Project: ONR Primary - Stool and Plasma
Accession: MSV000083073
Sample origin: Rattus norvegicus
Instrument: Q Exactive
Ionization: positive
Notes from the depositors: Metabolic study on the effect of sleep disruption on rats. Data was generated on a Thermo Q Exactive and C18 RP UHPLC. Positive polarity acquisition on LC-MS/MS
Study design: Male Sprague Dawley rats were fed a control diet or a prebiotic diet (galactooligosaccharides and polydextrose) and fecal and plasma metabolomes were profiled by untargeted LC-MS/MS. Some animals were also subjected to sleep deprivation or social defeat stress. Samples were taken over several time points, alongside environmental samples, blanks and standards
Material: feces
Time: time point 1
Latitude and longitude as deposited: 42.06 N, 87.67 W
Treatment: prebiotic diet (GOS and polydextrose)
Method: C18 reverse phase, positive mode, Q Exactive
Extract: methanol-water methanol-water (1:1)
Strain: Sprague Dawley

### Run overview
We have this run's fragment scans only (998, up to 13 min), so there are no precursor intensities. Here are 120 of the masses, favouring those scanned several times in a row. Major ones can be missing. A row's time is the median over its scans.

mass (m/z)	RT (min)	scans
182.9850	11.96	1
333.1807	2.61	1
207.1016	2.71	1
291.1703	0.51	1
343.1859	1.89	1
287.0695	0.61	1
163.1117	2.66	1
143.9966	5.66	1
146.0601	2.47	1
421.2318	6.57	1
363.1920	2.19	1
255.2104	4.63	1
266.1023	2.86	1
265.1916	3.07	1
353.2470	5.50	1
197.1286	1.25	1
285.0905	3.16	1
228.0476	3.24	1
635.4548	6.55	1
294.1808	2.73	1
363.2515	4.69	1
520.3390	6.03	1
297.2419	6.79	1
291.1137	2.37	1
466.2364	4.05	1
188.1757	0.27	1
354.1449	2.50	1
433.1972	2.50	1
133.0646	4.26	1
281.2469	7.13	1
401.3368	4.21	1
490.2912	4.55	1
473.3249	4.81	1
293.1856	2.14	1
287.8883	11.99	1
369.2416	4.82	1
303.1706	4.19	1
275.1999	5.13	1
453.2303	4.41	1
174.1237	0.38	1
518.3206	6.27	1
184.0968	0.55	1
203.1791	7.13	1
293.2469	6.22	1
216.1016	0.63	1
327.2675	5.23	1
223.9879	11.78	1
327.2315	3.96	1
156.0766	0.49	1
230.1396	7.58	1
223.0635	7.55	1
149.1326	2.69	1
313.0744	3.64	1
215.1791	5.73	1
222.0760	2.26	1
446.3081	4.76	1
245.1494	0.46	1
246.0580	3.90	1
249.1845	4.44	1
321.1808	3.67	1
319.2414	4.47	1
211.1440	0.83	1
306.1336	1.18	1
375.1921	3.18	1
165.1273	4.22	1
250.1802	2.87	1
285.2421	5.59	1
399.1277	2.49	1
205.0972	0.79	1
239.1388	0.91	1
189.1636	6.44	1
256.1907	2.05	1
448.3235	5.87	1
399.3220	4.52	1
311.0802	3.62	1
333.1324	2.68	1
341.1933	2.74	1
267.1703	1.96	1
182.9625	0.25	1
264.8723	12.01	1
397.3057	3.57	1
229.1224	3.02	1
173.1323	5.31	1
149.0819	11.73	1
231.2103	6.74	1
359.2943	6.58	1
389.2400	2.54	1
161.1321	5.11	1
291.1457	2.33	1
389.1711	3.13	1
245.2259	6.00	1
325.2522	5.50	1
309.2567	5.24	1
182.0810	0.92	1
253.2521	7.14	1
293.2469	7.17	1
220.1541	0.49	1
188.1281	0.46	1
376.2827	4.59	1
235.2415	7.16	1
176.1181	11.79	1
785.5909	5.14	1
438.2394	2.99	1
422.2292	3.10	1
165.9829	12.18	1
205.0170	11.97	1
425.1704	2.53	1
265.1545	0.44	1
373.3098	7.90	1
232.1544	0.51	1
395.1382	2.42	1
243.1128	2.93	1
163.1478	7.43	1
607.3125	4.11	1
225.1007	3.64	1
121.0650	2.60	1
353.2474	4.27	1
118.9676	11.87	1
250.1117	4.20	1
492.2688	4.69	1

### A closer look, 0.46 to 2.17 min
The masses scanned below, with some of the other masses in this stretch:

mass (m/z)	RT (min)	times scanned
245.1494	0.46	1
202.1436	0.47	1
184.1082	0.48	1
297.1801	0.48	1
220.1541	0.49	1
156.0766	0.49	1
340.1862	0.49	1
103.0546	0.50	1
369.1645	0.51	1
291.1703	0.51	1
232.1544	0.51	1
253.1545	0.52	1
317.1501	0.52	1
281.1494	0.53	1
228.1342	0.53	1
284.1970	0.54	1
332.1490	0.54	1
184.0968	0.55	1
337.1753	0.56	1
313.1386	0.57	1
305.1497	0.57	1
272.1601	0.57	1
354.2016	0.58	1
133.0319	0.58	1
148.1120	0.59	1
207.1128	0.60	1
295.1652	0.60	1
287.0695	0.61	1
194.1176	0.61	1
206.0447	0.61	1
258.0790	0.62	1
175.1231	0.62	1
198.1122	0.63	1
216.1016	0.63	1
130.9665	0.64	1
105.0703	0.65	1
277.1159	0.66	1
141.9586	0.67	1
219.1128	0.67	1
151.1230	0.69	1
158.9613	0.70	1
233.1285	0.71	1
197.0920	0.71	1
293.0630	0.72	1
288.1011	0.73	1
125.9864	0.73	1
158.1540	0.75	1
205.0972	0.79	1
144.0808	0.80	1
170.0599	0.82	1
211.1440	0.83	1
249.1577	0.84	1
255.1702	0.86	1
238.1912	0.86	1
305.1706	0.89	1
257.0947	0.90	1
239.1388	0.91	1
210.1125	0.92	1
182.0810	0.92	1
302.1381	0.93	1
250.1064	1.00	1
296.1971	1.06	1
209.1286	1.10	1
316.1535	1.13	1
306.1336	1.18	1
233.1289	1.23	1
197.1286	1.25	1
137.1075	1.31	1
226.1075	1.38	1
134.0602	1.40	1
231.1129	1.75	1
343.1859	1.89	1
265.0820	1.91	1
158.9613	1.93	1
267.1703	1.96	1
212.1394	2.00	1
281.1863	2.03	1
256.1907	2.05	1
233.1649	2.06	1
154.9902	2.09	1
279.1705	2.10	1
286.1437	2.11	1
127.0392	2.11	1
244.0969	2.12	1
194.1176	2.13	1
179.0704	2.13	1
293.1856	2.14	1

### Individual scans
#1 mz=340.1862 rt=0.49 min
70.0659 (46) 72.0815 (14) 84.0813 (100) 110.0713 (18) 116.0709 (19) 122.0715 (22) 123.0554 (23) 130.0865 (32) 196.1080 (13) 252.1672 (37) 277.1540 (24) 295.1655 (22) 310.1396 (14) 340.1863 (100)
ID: Precursor loses CH3NO to 295.1655. Assigned product ions: 277.1540 C15H21N2O3+, 130.0865 C6H12NO2+, 84.0813 C5H10N+, 70.0659 C4H8N+. Tentative composition C16H26N3O5+. (p = 0.83)

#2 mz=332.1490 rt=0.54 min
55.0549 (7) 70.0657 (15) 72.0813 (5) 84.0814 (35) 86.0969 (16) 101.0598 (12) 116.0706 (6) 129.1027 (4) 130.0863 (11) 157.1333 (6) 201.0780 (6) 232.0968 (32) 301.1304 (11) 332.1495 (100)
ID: Fragment formulas: 232.0968 C13H14NO3+, 86.0969 C5H12N+, 84.0814 C5H10N+, 70.0657 C4H8N+. Tentative composition C18H22NO5+. (p = 0.59)

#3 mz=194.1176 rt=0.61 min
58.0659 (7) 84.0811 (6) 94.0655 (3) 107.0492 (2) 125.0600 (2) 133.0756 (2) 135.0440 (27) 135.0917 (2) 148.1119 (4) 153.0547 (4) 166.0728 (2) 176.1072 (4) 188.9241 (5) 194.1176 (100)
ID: Precursor loses H2O to 176.1072, CH2O2 to 148.1119, C3H9N to 135.0440. Fragments: 176.1072 C11H14NO+, 148.1119 C10H14N+, 135.0440 C8H7O2+, 94.0655 C6H8N+, 84.0811 C5H10N+, 58.0659 C3H8N+. C11H16NO2+; most likely C11H15NO2 as [M+H]+. No structure assigned. (p = 0.79)

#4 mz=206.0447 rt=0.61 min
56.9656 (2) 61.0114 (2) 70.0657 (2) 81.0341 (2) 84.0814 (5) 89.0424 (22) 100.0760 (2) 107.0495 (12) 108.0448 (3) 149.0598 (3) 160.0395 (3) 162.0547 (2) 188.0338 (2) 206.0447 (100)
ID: Precursor loses CH2O2 to 160.0395. Fragments: 160.0395 C9H6NO2+, 108.0448 C6H6NO+, 107.0495 C7H7O+. C10H8NO4+; most likely C10H7NO4 as [M+H]+. No structure assigned.

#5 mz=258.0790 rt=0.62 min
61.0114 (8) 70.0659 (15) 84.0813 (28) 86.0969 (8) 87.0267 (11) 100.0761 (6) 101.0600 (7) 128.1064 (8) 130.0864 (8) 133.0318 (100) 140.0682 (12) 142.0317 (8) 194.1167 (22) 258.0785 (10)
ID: Low-mass fragments fit 130.0864 C6H12NO2+, 101.0600 C5H9O2+, 100.0761 C5H10NO+, 86.0969 C5H12N+, 84.0813 C5H10N+. Often a marker: 84.0813 (lysine or pipecolate immonium); isomers are possible. Candidate ion formulas, none certain: C11H16NO4S+, score 0.44. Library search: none.

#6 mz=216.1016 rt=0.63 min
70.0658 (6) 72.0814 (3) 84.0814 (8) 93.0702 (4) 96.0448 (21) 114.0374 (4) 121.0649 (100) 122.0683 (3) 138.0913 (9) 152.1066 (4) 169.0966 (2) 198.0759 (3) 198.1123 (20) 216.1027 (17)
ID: Fragments: 121.0649 C8H9O+, 96.0448 C5H6NO+, 84.0814 C5H10N+. Tentative composition C13H14NO2+. (p = 0.88)

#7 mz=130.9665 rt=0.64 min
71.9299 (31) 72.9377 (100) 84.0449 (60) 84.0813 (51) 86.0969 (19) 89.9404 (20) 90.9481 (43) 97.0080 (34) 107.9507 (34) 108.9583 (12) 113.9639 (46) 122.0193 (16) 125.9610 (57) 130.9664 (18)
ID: Likely inorganic or metal-containing ion. (p = 0.80)

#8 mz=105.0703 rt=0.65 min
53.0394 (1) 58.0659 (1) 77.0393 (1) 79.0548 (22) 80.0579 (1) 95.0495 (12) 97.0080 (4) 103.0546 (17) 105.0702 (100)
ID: The ion is C8H9+.

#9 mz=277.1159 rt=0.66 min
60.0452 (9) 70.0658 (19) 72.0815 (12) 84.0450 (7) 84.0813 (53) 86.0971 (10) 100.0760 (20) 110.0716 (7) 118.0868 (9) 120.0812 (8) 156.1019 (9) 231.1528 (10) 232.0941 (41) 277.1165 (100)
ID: Precursor loses CH3NO to 232.0941. C12H18N2NaO4+; most likely C12H18N2O4 as [M+Na]+. No structure assigned. (p = 0.81) Likely class: Carboxylic acids and derivatives. This scan alone may not settle the call.

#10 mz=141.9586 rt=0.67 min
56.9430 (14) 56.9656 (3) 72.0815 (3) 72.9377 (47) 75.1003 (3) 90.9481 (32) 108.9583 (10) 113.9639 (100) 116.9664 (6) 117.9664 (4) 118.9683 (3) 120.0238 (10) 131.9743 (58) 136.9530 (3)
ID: Likely inorganic or metal-containing ion. (p = 0.80)

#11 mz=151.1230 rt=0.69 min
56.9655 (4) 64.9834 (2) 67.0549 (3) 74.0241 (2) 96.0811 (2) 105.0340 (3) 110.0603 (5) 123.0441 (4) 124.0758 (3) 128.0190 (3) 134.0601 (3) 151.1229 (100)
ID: The ion is C9H15N2+. This scan alone may not settle the call.

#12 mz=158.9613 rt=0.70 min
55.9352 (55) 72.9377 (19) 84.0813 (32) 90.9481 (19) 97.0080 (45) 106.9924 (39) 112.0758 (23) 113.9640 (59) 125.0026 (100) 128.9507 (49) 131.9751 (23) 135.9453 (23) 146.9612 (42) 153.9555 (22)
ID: Likely salt cluster ion. (p = 0.80)

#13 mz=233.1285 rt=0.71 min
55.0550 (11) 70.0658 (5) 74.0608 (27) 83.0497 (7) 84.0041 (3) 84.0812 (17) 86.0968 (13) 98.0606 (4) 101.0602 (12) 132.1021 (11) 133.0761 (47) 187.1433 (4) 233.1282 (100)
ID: Tentative composition C13H17N2O2+. This scan alone may not settle the call. (p = 0.75)

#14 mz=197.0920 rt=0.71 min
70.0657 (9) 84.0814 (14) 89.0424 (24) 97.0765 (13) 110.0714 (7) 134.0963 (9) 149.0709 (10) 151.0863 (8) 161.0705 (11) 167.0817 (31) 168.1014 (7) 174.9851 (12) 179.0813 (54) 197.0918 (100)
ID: Precursor loses H2O to 179.0813, CH2O to 167.0817, 2 H2O to 161.0705, CH2O2 to 151.0863. Fragment formulas: 179.0813 C9H11N2O2+, 167.0817 C8H11N2O2+, 97.0765 C5H9N2+, 84.0814 C5H10N+. Tentative composition C9H13N2O3+. (p = 0.80)

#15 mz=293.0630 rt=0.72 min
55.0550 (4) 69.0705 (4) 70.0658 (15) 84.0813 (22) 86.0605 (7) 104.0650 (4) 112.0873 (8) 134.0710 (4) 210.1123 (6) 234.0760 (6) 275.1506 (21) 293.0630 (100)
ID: Low-mass fragments fit 134.0710 C7H8N3+, 112.0873 C5H10N3+, 86.0605 C4H8NO+, 84.0813 C5H10N+, 70.0658 C4H8N+. Often a marker: 84.0813 (lysine or pipecolate immonium), 70.0658 (proline immonium); isomers are possible. Formula: undetermined. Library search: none.

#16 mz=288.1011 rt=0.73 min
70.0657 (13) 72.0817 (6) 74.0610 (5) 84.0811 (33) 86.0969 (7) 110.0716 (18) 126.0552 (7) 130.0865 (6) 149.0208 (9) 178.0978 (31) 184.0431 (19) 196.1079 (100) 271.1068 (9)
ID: Candidate ion formulas, none certain: C11H18N3O4S+, score 0.85. If right, neutral C11H17N3O4S, [M+H]+. Assuming C11H18N3O4S+: assigned product ions: 196.1079 C9H14N3O2+, 178.0978 C9H12N3O+, 84.0811 C5H10N+. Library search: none.

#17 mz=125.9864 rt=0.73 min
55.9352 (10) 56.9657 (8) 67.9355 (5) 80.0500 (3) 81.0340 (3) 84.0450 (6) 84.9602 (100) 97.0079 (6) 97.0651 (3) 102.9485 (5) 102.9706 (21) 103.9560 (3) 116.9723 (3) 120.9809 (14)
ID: Likely calcium adduct ion: CaC3H4NO2+. (p = 0.65)

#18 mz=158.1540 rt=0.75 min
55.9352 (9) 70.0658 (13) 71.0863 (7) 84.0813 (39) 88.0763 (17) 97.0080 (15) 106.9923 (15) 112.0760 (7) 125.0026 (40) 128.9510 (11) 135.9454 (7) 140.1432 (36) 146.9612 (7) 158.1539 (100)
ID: Precursor loses H2O to 140.1432. Assigned ions: 140.1432 C9H18N+, 88.0763 C4H10NO+, 84.0813 C5H10N+, 71.0863 C5H11+, 70.0658 C4H8N+. Tentative composition C9H20NO+. (p = 0.53)

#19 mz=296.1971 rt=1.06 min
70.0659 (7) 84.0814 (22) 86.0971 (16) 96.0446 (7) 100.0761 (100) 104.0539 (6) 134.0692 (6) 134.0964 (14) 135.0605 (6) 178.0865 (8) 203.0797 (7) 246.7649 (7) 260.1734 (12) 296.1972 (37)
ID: Peaks explained: 100.0761 C5H10NO+, 84.0814 C5H10N+. Tentative composition C15H26N3O3+. (p = 0.74)

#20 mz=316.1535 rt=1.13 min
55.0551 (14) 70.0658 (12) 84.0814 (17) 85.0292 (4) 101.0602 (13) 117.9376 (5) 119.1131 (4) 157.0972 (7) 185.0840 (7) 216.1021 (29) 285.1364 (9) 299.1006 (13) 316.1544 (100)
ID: Assigned product ions: 216.1021 C13H14NO2+, 101.0602 C5H9O2+, 84.0814 C5H10N+, 55.0551 C4H7+. The ion is C18H22NO4+. (p = 0.98)

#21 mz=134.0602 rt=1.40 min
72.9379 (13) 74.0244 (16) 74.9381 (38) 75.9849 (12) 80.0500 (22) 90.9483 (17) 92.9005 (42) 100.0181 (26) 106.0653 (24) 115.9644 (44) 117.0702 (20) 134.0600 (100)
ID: Precursor loses CO to 106.0653. The ion is C8H8NO+. This scan alone may not settle the call.

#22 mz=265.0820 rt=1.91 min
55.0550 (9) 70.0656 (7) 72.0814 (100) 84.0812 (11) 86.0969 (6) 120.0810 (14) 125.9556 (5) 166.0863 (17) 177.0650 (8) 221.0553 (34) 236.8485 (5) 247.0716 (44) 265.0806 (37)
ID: Level 4: C12H12N2O5 | [M+H]+.

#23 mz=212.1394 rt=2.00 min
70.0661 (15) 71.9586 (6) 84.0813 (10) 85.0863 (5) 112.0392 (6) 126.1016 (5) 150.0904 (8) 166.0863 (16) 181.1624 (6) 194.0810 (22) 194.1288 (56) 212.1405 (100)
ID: Precursor loses H2O to 194.1288. Tentative composition C10H18N3O2+. This spectrum alone may not be enough to confirm it. (p = 0.68)

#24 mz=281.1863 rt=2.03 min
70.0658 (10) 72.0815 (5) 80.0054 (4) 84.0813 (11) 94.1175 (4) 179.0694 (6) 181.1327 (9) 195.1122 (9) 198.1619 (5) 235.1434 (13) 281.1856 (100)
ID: Tentative composition C15H25N2O3+. This scan alone may not settle the call. (p = 0.71)

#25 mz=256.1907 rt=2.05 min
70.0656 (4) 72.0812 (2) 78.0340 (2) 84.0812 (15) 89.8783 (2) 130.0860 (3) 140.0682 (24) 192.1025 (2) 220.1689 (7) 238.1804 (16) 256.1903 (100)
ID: Precursor loses H2O to 238.1804. The ion is C14H26NO3+. This scan alone may not settle the call. (p = 0.93)

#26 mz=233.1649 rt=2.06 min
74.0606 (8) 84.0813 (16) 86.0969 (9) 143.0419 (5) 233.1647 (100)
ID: C14H21N2O+; most likely C14H20N2O as [M+H]+. No structure assigned. This scan alone may not settle the call. (p = 0.73).
Chance of each structure for C14H20N2O [M+H]+:
- Cc1cccc(C)c1NC(=O)C1CCCCN1: 0.08
- Pyrrocaine, Cc1cccc(C)c1NC(=O)CN1CCCC1: 0.03
- not listed: 0.89

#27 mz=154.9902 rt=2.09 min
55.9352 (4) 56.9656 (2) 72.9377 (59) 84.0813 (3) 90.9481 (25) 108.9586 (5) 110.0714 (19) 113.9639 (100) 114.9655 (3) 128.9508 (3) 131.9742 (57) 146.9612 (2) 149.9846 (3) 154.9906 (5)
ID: Likely inorganic or metal-containing ion. (p = 0.80)

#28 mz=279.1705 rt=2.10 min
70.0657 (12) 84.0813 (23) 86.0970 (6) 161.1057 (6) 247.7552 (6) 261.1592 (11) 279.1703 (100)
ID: Fragments: 261.1592 C15H21N2O2+, 86.0970 C5H12N+, 84.0813 C5H10N+, 70.0657 C4H8N+. Tentative composition C15H23N2O3+. (p = 0.53)

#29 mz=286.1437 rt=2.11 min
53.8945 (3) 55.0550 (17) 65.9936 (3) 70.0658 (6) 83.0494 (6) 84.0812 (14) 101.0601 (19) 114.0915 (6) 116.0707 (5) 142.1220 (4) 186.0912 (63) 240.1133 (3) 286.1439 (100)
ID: Assigned product ions: 186.0912 C12H12NO+, 114.0915 C6H12NO+, 101.0601 C5H9O2+, 84.0812 C5H10N+, 70.0658 C4H8N+, 55.0550 C4H7+. The ion is C17H20NO3+. (p = 1.00)

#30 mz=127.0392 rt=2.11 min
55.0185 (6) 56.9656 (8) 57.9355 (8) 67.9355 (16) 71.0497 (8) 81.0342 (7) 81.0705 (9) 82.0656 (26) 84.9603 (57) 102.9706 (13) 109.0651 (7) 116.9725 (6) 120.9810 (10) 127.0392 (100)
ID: Precursor loses CH2O2 to 81.0342. The ion is C6H7O3+. This scan alone may not settle the call.

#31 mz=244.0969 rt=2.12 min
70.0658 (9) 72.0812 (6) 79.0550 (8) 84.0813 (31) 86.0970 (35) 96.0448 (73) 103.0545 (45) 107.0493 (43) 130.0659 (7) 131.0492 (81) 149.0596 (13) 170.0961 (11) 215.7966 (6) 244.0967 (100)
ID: The ion is C14H14NO3+. (p = 0.94)

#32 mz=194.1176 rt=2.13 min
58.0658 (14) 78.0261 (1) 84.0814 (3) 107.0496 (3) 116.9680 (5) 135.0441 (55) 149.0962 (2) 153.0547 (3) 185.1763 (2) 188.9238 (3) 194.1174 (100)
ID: Precursor loses C3H9N to 135.0441. Assigned product ions: 135.0441 C8H7O2+, 58.0658 C3H8N+. Tentatively (4-carboxyphenyl)methyl-trimethylazanium, C[N+](C)(C)Cc1ccc(C(=O)O)cc1 (C11H16NO2, [M]+). (p = 0.56).
Chance of each structure for C11H16NO2 [M]+:
- (4-carboxyphenyl)methyl-trimethylazanium, C[N+](C)(C)Cc1ccc(C(=O)O)cc1: 0.56
- (3-carboxyphenyl)methyl-trimethylazanium, C[N+](C)(C)Cc1cccc(C(=O)O)c1: 0.06
- not listed: 0.38

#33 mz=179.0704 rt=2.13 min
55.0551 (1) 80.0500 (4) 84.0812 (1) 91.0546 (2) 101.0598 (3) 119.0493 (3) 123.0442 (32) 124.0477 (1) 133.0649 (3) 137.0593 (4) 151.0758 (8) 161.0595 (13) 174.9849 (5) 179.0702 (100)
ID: Assigned ions: 161.0595 C10H9O2+, 151.0758 C9H11O2+, 137.0593 C8H9O2+, 123.0442 C7H7O2+. C10H11O3+; most likely C10H10O3 as [M+H]+. No structure assigned. (p = 0.92).
Chance of each structure for C10H10O3 [M+H]+:
- 5,6-dihydroxy-2-methyl-2,3-dihydroinden-1-one, CC1Cc2cc(O)c(O)cc2C1=O: 0.17
- 3-(3,4-dihydroxyphenyl)-2-methylprop-2-enal, CC(C=O)=Cc1ccc(O)c(O)c1: 0.04
- 6,7-dihydroxy-3,4-dihydro-2H-naphthalen-1-one, O=C1CCCc2cc(O)c(O)cc21: 0.03
- not listed: 0.76

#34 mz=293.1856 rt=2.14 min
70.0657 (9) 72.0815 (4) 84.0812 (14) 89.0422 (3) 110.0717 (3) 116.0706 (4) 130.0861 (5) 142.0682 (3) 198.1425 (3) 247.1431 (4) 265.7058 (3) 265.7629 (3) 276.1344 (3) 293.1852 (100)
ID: Assigned product ions: 130.0861 C6H12NO2+, 84.0812 C5H10N+, 72.0815 C4H10N+, 70.0657 C4H8N+. The ion is C16H25N2O3+. (p = 0.97)

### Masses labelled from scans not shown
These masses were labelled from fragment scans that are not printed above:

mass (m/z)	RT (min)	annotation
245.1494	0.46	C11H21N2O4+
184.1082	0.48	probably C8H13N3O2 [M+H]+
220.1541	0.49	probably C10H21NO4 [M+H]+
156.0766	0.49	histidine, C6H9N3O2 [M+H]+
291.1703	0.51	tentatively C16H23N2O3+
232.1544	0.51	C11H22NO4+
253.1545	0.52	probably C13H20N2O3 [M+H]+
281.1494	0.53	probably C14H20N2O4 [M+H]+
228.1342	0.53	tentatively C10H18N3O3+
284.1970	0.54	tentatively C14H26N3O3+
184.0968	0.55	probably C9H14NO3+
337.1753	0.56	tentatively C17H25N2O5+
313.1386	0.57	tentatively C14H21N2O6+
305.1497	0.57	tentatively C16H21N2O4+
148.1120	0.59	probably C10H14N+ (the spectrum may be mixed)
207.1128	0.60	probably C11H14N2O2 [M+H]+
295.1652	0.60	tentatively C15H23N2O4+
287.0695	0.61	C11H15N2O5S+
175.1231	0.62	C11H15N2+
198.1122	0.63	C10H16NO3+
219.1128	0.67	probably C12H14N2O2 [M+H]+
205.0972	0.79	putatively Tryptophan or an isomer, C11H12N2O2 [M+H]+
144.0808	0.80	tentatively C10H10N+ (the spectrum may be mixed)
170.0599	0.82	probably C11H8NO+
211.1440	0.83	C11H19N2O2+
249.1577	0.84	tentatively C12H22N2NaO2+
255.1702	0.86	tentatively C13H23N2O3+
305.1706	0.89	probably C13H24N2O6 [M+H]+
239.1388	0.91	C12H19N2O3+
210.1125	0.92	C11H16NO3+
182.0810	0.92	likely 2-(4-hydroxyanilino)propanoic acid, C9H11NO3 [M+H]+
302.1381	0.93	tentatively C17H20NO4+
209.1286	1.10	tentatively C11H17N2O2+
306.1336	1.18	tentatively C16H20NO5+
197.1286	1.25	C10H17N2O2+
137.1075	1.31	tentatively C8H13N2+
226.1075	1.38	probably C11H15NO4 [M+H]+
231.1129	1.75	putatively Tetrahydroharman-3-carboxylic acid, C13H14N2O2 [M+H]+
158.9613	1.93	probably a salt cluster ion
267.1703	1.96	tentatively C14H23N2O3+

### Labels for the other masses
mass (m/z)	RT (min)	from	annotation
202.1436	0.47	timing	probably [M+H-H2O]+ of the molecule that gives 220.1541 (C10H21NO4)
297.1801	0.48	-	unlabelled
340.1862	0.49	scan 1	tentatively C16H26N3O5+
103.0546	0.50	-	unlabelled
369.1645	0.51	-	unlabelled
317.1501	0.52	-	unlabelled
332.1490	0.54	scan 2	tentatively C18H22NO5+
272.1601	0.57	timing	probably [M+NH4]+ of the molecule that gives 277.1159 (C12H18N2O4)
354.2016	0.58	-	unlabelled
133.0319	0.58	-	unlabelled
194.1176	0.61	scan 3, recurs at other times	probably C11H15NO2 [M+H]+ (perhaps background, or a peak's tail)
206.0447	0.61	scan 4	probably C10H7NO4 [M+H]+
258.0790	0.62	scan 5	unlabelled
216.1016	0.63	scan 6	tentatively C13H14NO2+
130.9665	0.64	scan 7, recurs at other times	probably an inorganic or metal-containing ion (perhaps background, or a peak's tail)
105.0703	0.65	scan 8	probably C8H9+
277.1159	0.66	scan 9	probably C12H18N2O4 [M+Na]+
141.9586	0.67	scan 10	probably an inorganic or metal-containing ion
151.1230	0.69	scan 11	probably C9H15N2+
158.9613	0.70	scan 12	probably a salt cluster ion
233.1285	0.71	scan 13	tentatively C13H17N2O2+
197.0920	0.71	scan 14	tentatively C9H13N2O3+
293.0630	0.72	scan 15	unlabelled
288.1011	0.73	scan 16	unlabelled
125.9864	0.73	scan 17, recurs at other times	probably a calcium adduct ion (perhaps background, or a peak's tail)
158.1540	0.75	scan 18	tentatively C9H20NO+
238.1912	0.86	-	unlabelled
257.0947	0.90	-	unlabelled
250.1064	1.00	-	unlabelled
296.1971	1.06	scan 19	tentatively C15H26N3O3+
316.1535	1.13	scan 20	C18H22NO4+
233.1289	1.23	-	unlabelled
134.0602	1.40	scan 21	probably C8H8NO+
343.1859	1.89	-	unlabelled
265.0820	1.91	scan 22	probably C12H12N2O5 [M+H]+
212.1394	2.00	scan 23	tentatively C10H18N3O2+
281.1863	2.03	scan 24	tentatively C15H25N2O3+
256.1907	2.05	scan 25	probably C14H26NO3+
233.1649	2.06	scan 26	probably C14H20N2O [M+H]+
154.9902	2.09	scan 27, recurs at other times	probably an inorganic or metal-containing ion (perhaps background, or a peak's tail)
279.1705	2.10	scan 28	tentatively C15H23N2O3+
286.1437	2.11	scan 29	C17H20NO3+
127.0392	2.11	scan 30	probably C6H7O3+
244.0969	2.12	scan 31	C14H14NO3+
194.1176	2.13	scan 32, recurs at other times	tentatively (4-carboxyphenyl)methyl-trimethylazanium, C11H16NO2 [M]+, usually a lab contaminant (perhaps background, or a peak's tail)
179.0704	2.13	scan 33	probably C10H10O3 [M+H]+
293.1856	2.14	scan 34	C16H25N2O3+

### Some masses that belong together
- At 0.49 min, 2 masses probably come from one molecule, C10H21NO4: 220.1541 [M+H]+ and 202.1436 [M+H-H2O]+.
- At 0.66 min, 2 masses probably come from one molecule, C12H18N2O4: 277.1159 [M+Na]+ and 272.1601 [M+NH4]+.